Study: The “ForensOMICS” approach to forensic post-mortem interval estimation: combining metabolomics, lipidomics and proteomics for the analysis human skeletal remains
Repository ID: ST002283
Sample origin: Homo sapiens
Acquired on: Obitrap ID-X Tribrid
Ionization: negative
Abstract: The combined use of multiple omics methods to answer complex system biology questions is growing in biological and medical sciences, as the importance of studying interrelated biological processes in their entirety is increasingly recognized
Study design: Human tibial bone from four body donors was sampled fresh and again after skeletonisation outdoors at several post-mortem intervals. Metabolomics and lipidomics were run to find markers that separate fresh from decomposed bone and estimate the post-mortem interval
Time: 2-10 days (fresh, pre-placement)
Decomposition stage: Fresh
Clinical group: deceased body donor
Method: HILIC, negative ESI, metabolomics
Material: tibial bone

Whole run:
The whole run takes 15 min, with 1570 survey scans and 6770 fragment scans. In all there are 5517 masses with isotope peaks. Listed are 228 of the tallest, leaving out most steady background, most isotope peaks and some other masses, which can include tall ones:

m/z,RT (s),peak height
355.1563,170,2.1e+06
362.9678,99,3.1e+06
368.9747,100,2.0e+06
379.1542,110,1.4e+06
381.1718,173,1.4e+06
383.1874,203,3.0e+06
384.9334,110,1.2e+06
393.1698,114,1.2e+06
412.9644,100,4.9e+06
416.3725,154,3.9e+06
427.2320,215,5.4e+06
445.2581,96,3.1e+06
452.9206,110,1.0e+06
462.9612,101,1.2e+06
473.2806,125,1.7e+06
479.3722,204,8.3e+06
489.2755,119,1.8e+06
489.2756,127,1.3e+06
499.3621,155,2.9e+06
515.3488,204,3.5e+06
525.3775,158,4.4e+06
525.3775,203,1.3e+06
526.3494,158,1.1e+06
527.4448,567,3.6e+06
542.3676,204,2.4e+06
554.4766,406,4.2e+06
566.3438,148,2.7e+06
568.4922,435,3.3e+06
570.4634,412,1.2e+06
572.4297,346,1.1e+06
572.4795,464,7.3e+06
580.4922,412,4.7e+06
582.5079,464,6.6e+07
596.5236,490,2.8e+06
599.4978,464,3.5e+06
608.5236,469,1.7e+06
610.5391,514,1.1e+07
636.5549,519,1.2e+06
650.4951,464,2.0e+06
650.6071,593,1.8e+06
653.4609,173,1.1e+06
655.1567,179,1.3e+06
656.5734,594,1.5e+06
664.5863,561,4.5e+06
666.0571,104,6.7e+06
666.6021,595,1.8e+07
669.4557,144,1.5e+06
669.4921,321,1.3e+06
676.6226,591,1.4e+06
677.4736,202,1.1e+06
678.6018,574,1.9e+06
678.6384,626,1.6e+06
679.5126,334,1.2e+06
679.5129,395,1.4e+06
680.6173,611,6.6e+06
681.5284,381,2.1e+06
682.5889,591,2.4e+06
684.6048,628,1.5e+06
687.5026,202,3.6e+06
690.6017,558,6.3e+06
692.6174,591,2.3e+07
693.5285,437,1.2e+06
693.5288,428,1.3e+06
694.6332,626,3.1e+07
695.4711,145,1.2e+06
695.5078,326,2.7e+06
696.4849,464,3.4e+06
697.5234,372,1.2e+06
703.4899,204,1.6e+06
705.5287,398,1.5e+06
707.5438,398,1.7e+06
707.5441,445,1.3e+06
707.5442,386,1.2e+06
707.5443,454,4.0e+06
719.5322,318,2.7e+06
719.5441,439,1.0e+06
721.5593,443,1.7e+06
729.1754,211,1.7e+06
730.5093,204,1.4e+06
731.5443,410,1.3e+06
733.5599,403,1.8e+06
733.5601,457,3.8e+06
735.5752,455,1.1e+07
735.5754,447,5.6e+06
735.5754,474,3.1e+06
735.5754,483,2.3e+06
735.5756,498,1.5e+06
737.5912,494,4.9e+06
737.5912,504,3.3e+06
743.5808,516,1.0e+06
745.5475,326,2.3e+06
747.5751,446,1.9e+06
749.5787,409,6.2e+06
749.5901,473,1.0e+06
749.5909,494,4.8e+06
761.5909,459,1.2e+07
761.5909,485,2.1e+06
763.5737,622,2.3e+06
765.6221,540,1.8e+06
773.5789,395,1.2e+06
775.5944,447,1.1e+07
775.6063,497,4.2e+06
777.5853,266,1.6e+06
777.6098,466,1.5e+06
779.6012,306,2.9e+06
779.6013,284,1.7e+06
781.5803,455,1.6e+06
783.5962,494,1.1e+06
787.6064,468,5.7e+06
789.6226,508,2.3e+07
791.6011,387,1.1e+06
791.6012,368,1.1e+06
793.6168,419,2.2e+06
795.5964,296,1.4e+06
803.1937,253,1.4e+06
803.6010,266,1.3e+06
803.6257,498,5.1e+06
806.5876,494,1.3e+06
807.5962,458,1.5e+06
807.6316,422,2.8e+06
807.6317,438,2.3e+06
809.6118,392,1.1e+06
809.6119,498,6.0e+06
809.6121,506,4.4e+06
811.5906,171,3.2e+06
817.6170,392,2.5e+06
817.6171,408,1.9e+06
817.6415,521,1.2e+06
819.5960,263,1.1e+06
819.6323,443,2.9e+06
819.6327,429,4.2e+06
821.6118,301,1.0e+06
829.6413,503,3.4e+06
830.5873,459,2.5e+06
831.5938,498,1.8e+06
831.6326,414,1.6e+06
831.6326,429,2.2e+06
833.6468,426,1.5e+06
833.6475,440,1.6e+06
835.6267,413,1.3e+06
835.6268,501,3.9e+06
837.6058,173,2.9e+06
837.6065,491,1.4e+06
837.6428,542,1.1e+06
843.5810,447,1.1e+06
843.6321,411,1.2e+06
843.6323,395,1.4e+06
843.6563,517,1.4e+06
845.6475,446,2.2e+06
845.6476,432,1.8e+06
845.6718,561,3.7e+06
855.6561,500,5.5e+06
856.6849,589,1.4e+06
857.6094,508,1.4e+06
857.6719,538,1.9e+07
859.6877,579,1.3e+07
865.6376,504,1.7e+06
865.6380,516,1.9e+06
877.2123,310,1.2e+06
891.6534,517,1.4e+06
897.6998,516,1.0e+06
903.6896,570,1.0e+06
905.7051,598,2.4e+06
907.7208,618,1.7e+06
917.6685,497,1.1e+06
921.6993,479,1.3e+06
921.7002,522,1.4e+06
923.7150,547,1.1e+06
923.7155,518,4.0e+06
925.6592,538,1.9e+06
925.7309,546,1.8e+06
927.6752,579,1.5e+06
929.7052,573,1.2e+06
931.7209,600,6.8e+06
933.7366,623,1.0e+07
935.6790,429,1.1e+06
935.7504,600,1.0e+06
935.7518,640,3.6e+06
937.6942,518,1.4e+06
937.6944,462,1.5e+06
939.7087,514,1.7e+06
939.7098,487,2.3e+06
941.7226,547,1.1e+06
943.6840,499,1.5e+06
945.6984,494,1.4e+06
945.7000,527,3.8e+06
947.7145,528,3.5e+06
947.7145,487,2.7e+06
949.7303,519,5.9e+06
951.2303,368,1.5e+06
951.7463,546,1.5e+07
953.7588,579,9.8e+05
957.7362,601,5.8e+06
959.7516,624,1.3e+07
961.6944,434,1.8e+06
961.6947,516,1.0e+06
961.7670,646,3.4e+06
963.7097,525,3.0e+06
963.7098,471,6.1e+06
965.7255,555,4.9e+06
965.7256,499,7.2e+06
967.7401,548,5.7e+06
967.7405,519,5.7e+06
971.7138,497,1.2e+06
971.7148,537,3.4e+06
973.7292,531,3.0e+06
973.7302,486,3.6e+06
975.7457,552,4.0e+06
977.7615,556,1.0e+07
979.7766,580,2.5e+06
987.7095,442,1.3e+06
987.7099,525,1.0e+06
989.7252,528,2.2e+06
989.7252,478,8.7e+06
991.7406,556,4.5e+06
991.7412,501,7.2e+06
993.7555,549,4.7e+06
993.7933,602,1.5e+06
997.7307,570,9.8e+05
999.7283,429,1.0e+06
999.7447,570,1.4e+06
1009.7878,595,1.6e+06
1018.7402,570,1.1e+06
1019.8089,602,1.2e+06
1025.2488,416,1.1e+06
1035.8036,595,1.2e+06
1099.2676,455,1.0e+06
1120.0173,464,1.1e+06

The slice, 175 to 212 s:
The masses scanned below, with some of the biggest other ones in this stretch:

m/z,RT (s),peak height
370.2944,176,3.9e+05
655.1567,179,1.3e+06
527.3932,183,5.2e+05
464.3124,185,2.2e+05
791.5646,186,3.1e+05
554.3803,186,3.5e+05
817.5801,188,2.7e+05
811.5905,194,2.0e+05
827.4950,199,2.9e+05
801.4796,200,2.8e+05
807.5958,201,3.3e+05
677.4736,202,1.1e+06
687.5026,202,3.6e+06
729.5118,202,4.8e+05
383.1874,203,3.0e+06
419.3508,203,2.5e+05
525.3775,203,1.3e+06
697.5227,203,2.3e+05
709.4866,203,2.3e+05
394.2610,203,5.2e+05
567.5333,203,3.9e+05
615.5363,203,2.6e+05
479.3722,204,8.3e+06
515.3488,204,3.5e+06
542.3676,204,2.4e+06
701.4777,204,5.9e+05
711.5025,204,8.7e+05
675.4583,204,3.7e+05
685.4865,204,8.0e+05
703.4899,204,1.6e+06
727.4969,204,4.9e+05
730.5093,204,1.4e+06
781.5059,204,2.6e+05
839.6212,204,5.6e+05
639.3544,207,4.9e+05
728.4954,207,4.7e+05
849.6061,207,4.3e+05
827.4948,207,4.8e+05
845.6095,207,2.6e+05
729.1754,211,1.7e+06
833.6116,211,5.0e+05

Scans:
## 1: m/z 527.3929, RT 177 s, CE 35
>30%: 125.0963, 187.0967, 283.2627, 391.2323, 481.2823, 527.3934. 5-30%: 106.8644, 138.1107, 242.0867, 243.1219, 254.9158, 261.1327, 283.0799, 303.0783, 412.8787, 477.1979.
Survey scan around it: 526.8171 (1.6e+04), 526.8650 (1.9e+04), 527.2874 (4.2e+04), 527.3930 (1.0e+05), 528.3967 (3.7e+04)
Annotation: Ion formula C30H55O7-; adduct and structure open.

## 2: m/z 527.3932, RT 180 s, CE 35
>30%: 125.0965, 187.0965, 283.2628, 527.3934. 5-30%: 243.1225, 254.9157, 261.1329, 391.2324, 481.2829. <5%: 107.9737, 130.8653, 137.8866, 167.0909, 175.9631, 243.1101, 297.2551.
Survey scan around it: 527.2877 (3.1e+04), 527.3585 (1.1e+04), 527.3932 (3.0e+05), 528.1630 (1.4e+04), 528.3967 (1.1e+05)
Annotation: Ion formula C30H55O7-; adduct and structure open. Likely class: Glycerolipids.
Peak formulas, by exact mass: 125.0965 = C8H13O- | 167.0909 = C6H15O5- | 187.0965 = C9H15O4- | 243.1225 = C12H19O5- | 261.1329 = C12H21O6- | 283.2628 = C18H35O2- | 527.3934 = precursor

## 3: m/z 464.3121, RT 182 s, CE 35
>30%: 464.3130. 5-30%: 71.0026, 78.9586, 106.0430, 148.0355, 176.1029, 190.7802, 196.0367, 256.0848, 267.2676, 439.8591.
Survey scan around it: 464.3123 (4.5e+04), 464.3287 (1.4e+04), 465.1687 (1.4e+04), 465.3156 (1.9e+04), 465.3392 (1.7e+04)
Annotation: Ion formula C23H47NO6P-; adduct and structure open. This scan alone may not settle the call.
Peak formulas, by exact mass: 78.9586 = O3P- | 196.0367 = C5H11NO5P- | 267.2676 = C18H35O- | 464.3130 = precursor

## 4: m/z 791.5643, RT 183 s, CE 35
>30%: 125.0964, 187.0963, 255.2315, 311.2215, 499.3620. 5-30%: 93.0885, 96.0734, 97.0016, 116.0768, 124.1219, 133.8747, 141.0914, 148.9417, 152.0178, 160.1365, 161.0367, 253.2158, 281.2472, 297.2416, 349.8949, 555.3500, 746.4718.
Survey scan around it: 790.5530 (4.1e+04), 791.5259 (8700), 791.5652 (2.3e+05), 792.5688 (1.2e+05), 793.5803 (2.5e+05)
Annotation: Ion formula probably C46H79O10-.
Peak formulas, by exact mass: 125.0964 = C8H13O- | 141.0914 = C8H13O2- | 187.0963 = C9H15O4- | 253.2158 = C16H29O2- | 255.2315 = C16H31O2- | 281.2472 = C18H33O2- | 297.2416 = C18H33O3- | 311.2215 = C18H31O4- | 499.3620 = C28H51O7- | 555.3500 = C30H51O9-

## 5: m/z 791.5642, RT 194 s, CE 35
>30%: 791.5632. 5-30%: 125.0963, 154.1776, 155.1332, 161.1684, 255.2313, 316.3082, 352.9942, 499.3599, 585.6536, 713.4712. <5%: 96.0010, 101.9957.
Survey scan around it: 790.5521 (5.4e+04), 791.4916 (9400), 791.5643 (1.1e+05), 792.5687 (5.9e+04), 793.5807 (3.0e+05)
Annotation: Ion formula C46H79O10-; adduct and structure open. This scan alone may not settle the call.

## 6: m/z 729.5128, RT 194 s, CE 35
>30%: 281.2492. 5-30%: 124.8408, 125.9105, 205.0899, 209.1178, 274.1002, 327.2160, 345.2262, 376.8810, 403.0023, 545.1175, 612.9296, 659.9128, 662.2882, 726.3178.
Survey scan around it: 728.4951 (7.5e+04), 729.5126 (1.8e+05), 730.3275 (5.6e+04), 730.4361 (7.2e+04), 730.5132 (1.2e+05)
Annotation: Formula candidates: C40H73O11- 0.14. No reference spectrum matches.

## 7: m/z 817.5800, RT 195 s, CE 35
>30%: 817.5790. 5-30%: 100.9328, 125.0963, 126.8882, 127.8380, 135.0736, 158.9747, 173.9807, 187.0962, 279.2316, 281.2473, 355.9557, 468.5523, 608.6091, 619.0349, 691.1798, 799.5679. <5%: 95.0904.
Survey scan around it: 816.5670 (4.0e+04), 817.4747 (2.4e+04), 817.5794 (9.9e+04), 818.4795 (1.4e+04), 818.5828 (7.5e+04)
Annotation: Ion formula probably C48H81O10-. This spectrum alone may not be enough to confirm it.

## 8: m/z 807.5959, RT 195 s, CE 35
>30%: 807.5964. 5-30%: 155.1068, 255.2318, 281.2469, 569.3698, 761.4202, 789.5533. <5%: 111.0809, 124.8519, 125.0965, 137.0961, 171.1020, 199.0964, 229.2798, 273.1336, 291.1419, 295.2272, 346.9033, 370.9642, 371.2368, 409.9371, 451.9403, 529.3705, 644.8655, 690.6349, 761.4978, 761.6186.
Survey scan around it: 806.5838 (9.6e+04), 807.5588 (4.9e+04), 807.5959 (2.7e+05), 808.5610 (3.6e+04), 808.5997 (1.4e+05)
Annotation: Ion formula probably C47H83O10-.
Peak formulas, by exact mass: 111.0809 = C7H11O- | 125.0965 = C8H13O- | 137.0961 = C9H13O- | 155.1068 = C9H15O2- | 171.1020 = C9H15O3- | 199.0964 = C10H15O4- | 255.2318 = C16H31O2- | 273.1336 = C13H21O6- | 281.2469 = C18H33O2- | 291.1419 = C13H23O7- | 295.2272 = C18H31O3- | 371.2368 = C27H31O- | 529.3705 = C29H53O8- | 569.3698 = C31H53O9- | 807.5964 = precursor

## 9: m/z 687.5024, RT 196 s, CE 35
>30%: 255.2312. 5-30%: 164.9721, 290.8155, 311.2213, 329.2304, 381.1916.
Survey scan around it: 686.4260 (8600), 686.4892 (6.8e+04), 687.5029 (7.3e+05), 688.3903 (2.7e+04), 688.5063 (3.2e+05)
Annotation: Ion formula C38H71O10-; adduct and structure open.
Peak formulas, by exact mass: 255.2312 = C16H31O2- | 311.2213 = C18H31O4- | 329.2304 = C18H33O5-

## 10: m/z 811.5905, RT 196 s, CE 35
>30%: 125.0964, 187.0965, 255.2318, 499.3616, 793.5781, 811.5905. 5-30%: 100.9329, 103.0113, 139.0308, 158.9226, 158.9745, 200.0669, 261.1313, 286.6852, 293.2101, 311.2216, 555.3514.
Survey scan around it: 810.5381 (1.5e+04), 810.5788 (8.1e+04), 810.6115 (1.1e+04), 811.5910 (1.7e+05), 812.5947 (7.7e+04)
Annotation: Ion formula probably C46H83O11-.
Peak formulas, by exact mass: 125.0964 = C8H13O- | 187.0965 = C9H15O4- | 255.2318 = C16H31O2- | 261.1313 = C12H21O6- | 293.2101 = C18H29O3- | 311.2216 = C18H31O4- | 499.3616 = C28H51O7- | 555.3514 = C30H51O9- | 793.5781 = C46H81O10- (H2O lost) | 811.5905 = precursor

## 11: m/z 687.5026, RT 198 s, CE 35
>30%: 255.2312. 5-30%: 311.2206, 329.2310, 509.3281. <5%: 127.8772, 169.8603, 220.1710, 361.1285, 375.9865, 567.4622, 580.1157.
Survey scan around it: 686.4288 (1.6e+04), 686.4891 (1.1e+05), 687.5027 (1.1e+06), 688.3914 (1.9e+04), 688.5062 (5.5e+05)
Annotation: Ion formula C38H71O10-; adduct and structure open.
Peak formulas, by exact mass: 255.2312 = C16H31O2- | 311.2206 = C18H31O4- | 329.2310 = C18H33O5- | 509.3281 = C25H49O10- | 567.4622 = C34H63O6-

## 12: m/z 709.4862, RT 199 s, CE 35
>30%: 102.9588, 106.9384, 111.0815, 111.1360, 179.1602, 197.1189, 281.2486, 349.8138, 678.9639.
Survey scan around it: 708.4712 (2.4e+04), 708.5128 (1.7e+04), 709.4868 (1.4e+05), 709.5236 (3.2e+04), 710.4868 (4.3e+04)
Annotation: Appears at about the same time as scan 9, and together they fit one molecule, C37H70O8, as [M+HCOO]- there and [M-H+HCOONa]- here. The ion is then C38H70NaO10-.

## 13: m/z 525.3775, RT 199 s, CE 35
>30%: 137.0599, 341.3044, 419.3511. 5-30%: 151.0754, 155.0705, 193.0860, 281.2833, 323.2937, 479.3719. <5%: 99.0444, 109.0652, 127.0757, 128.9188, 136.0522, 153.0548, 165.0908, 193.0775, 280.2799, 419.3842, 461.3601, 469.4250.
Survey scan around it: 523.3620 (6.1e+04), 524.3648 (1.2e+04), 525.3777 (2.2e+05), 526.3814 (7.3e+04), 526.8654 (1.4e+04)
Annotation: Ion formula C30H53O7-; adduct and structure open.
Peak formulas, by exact mass: 127.0757 = C7H11O2- | 137.0599 = C8H9O2- | 151.0754 = C9H11O2- | 155.0705 = C8H11O3- | 193.0860 = C11H13O3- | 281.2833 = C19H37O- | 323.2937 = C21H39O2- | 341.3044 = C21H41O3- | 419.3511 = C27H47O3- | 461.3601 = C29H49O4- (CH2O2 + H2O lost) | 479.3719 = C29H51O5- (CH2O2 lost)

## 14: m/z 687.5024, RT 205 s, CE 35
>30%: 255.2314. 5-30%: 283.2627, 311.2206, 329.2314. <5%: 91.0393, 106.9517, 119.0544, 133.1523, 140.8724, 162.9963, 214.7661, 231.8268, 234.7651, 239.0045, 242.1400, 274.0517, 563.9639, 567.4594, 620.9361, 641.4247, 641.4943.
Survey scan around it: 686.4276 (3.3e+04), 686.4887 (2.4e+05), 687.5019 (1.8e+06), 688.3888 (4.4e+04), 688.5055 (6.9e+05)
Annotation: Ion formula C38H71O10-; adduct and structure open.
Peak formulas, by exact mass: 255.2314 = C16H31O2- | 283.2627 = C18H35O2- | 311.2206 = C18H31O4- | 329.2314 = C18H33O5- | 567.4594 = C34H63O6-

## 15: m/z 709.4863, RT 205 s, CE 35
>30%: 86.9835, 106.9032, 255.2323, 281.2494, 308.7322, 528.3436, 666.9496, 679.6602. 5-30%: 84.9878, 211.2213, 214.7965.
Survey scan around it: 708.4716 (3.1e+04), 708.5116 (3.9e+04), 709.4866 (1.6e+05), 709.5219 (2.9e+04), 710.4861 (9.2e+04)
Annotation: Comes out with scan 9, and together they fit one molecule, C37H70O8, as [M+HCOO]- there and [M-H+HCOONa]- here. So this ion is probably C38H70NaO10-.

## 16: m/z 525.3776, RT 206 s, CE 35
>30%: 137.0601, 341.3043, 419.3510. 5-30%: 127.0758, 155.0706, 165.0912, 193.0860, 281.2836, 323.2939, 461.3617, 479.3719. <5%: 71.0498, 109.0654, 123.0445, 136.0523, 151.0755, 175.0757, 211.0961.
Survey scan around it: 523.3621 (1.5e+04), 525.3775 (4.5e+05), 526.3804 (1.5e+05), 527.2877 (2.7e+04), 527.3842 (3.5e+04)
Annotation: Ion formula C30H53O7-; adduct and structure open.
Peak formulas, by exact mass: 127.0758 = C7H11O2- | 137.0601 = C8H9O2- | 151.0755 = C9H11O2- | 155.0706 = C8H11O3- | 165.0912 = C10H13O2- | 193.0860 = C11H13O3- | 281.2836 = C19H37O- | 323.2939 = C21H39O2- | 341.3043 = C21H41O3- | 419.3510 = C27H47O3- | 461.3617 = C29H49O4- (CH2O2 + H2O lost) | 479.3719 = C29H51O5- (CH2O2 lost)

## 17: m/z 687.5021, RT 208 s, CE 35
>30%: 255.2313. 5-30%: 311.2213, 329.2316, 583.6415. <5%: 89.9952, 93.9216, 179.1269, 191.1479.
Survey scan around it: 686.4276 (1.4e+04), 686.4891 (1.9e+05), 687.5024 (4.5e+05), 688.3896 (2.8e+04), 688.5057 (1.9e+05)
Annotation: Ion formula C38H71O10-; adduct and structure open.
Peak formulas, by exact mass: 179.1269 = C8H19O4- | 255.2313 = C16H31O2- | 311.2213 = C18H31O4- | 329.2316 = C18H33O5-

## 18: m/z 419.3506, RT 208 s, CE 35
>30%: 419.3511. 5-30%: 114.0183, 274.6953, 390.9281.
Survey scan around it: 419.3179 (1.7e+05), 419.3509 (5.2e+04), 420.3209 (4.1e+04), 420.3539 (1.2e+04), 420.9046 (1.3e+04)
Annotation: Elutes with scan 13, whose fragments include this mass, so it may be a piece formed before the scan. From this scan alone: Ion formula probably C27H47O3-. Another ion of the same compound would help confirm this. The spectrum may be mixed.

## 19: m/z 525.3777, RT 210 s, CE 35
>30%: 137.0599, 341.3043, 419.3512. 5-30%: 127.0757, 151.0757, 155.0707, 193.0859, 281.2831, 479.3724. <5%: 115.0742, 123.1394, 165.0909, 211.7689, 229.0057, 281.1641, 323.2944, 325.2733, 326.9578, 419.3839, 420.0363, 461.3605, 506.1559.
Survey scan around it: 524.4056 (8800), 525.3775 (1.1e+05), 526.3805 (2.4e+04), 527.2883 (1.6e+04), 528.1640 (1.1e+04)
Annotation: Ion formula C30H53O7-; adduct and structure open.
Peak formulas, by exact mass: 127.0757 = C7H11O2- | 137.0599 = C8H9O2- | 151.0757 = C9H11O2- | 155.0707 = C8H11O3- | 193.0859 = C11H13O3- | 281.2831 = C19H37O- | 323.2944 = C21H39O2- | 341.3043 = C21H41O3- | 419.3512 = C27H47O3- | 419.3839 = C28H51O2- | 461.3605 = C29H49O4- (CH2O2 + H2O lost) | 479.3724 = C29H51O5- (CH2O2 lost)

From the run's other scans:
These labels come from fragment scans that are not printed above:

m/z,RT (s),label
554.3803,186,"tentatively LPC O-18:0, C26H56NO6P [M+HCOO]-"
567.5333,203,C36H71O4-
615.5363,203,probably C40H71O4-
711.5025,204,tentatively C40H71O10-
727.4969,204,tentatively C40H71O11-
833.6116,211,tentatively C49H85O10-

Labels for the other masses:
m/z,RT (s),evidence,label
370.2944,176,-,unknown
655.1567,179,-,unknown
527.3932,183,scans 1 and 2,probably C30H55O7-
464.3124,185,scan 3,probably C23H47NO6P-
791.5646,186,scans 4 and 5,tentatively C46H79O10-
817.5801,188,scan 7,tentatively C48H81O10-
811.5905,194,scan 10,tentatively C46H83O11-
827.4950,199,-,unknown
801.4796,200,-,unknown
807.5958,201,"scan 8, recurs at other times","tentatively C47H83O10- (perhaps background, or a peak's tail)"
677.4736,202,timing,probably [M+Cl]- of the molecule that gives 687.5026 (C37H70O8)
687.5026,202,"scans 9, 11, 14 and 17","C38H71O10-, which with 677.4736 and 709.4866 fits [M+HCOO]- of C37H70O8"
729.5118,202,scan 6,unknown
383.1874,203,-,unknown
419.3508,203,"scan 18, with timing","C27H47O3-, probably an in-source fragment of the molecule that gives 525.3775 (C29H52O5)"
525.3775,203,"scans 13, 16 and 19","C30H53O7-, which with 479.3722, 515.3488, 542.3676 and 419.3508 fits [M+HCOO]- of C29H52O5"
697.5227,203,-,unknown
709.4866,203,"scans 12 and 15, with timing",probably [M-H+HCOONa]- of the molecule that gives 687.5026 (C37H70O8)
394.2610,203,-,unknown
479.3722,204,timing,probably [M-H]- of the molecule that gives 525.3775 (C29H52O5)
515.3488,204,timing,probably [M+Cl]- of the molecule that gives 525.3775 (C29H52O5)
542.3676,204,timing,probably [M+NO3]- of the molecule that gives 525.3775 (C29H52O5)
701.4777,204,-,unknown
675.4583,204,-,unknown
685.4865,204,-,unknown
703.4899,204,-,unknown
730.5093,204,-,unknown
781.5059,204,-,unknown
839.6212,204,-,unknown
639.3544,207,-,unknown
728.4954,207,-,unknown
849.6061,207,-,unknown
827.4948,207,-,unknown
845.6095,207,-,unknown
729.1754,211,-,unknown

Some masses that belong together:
- At 202 s, 3 masses probably come from one molecule, C37H70O8: 687.5026 [M+HCOO]-, 677.4736 [M+Cl]- and 709.4866 [M-H+HCOONa]-.
- At 203 s, 5 masses probably come from one molecule, C29H52O5: 525.3775 [M+HCOO]-, 479.3722 [M-H]-, 515.3488 [M+Cl]-, 542.3676 [M+NO3]- and 419.3508 fragment.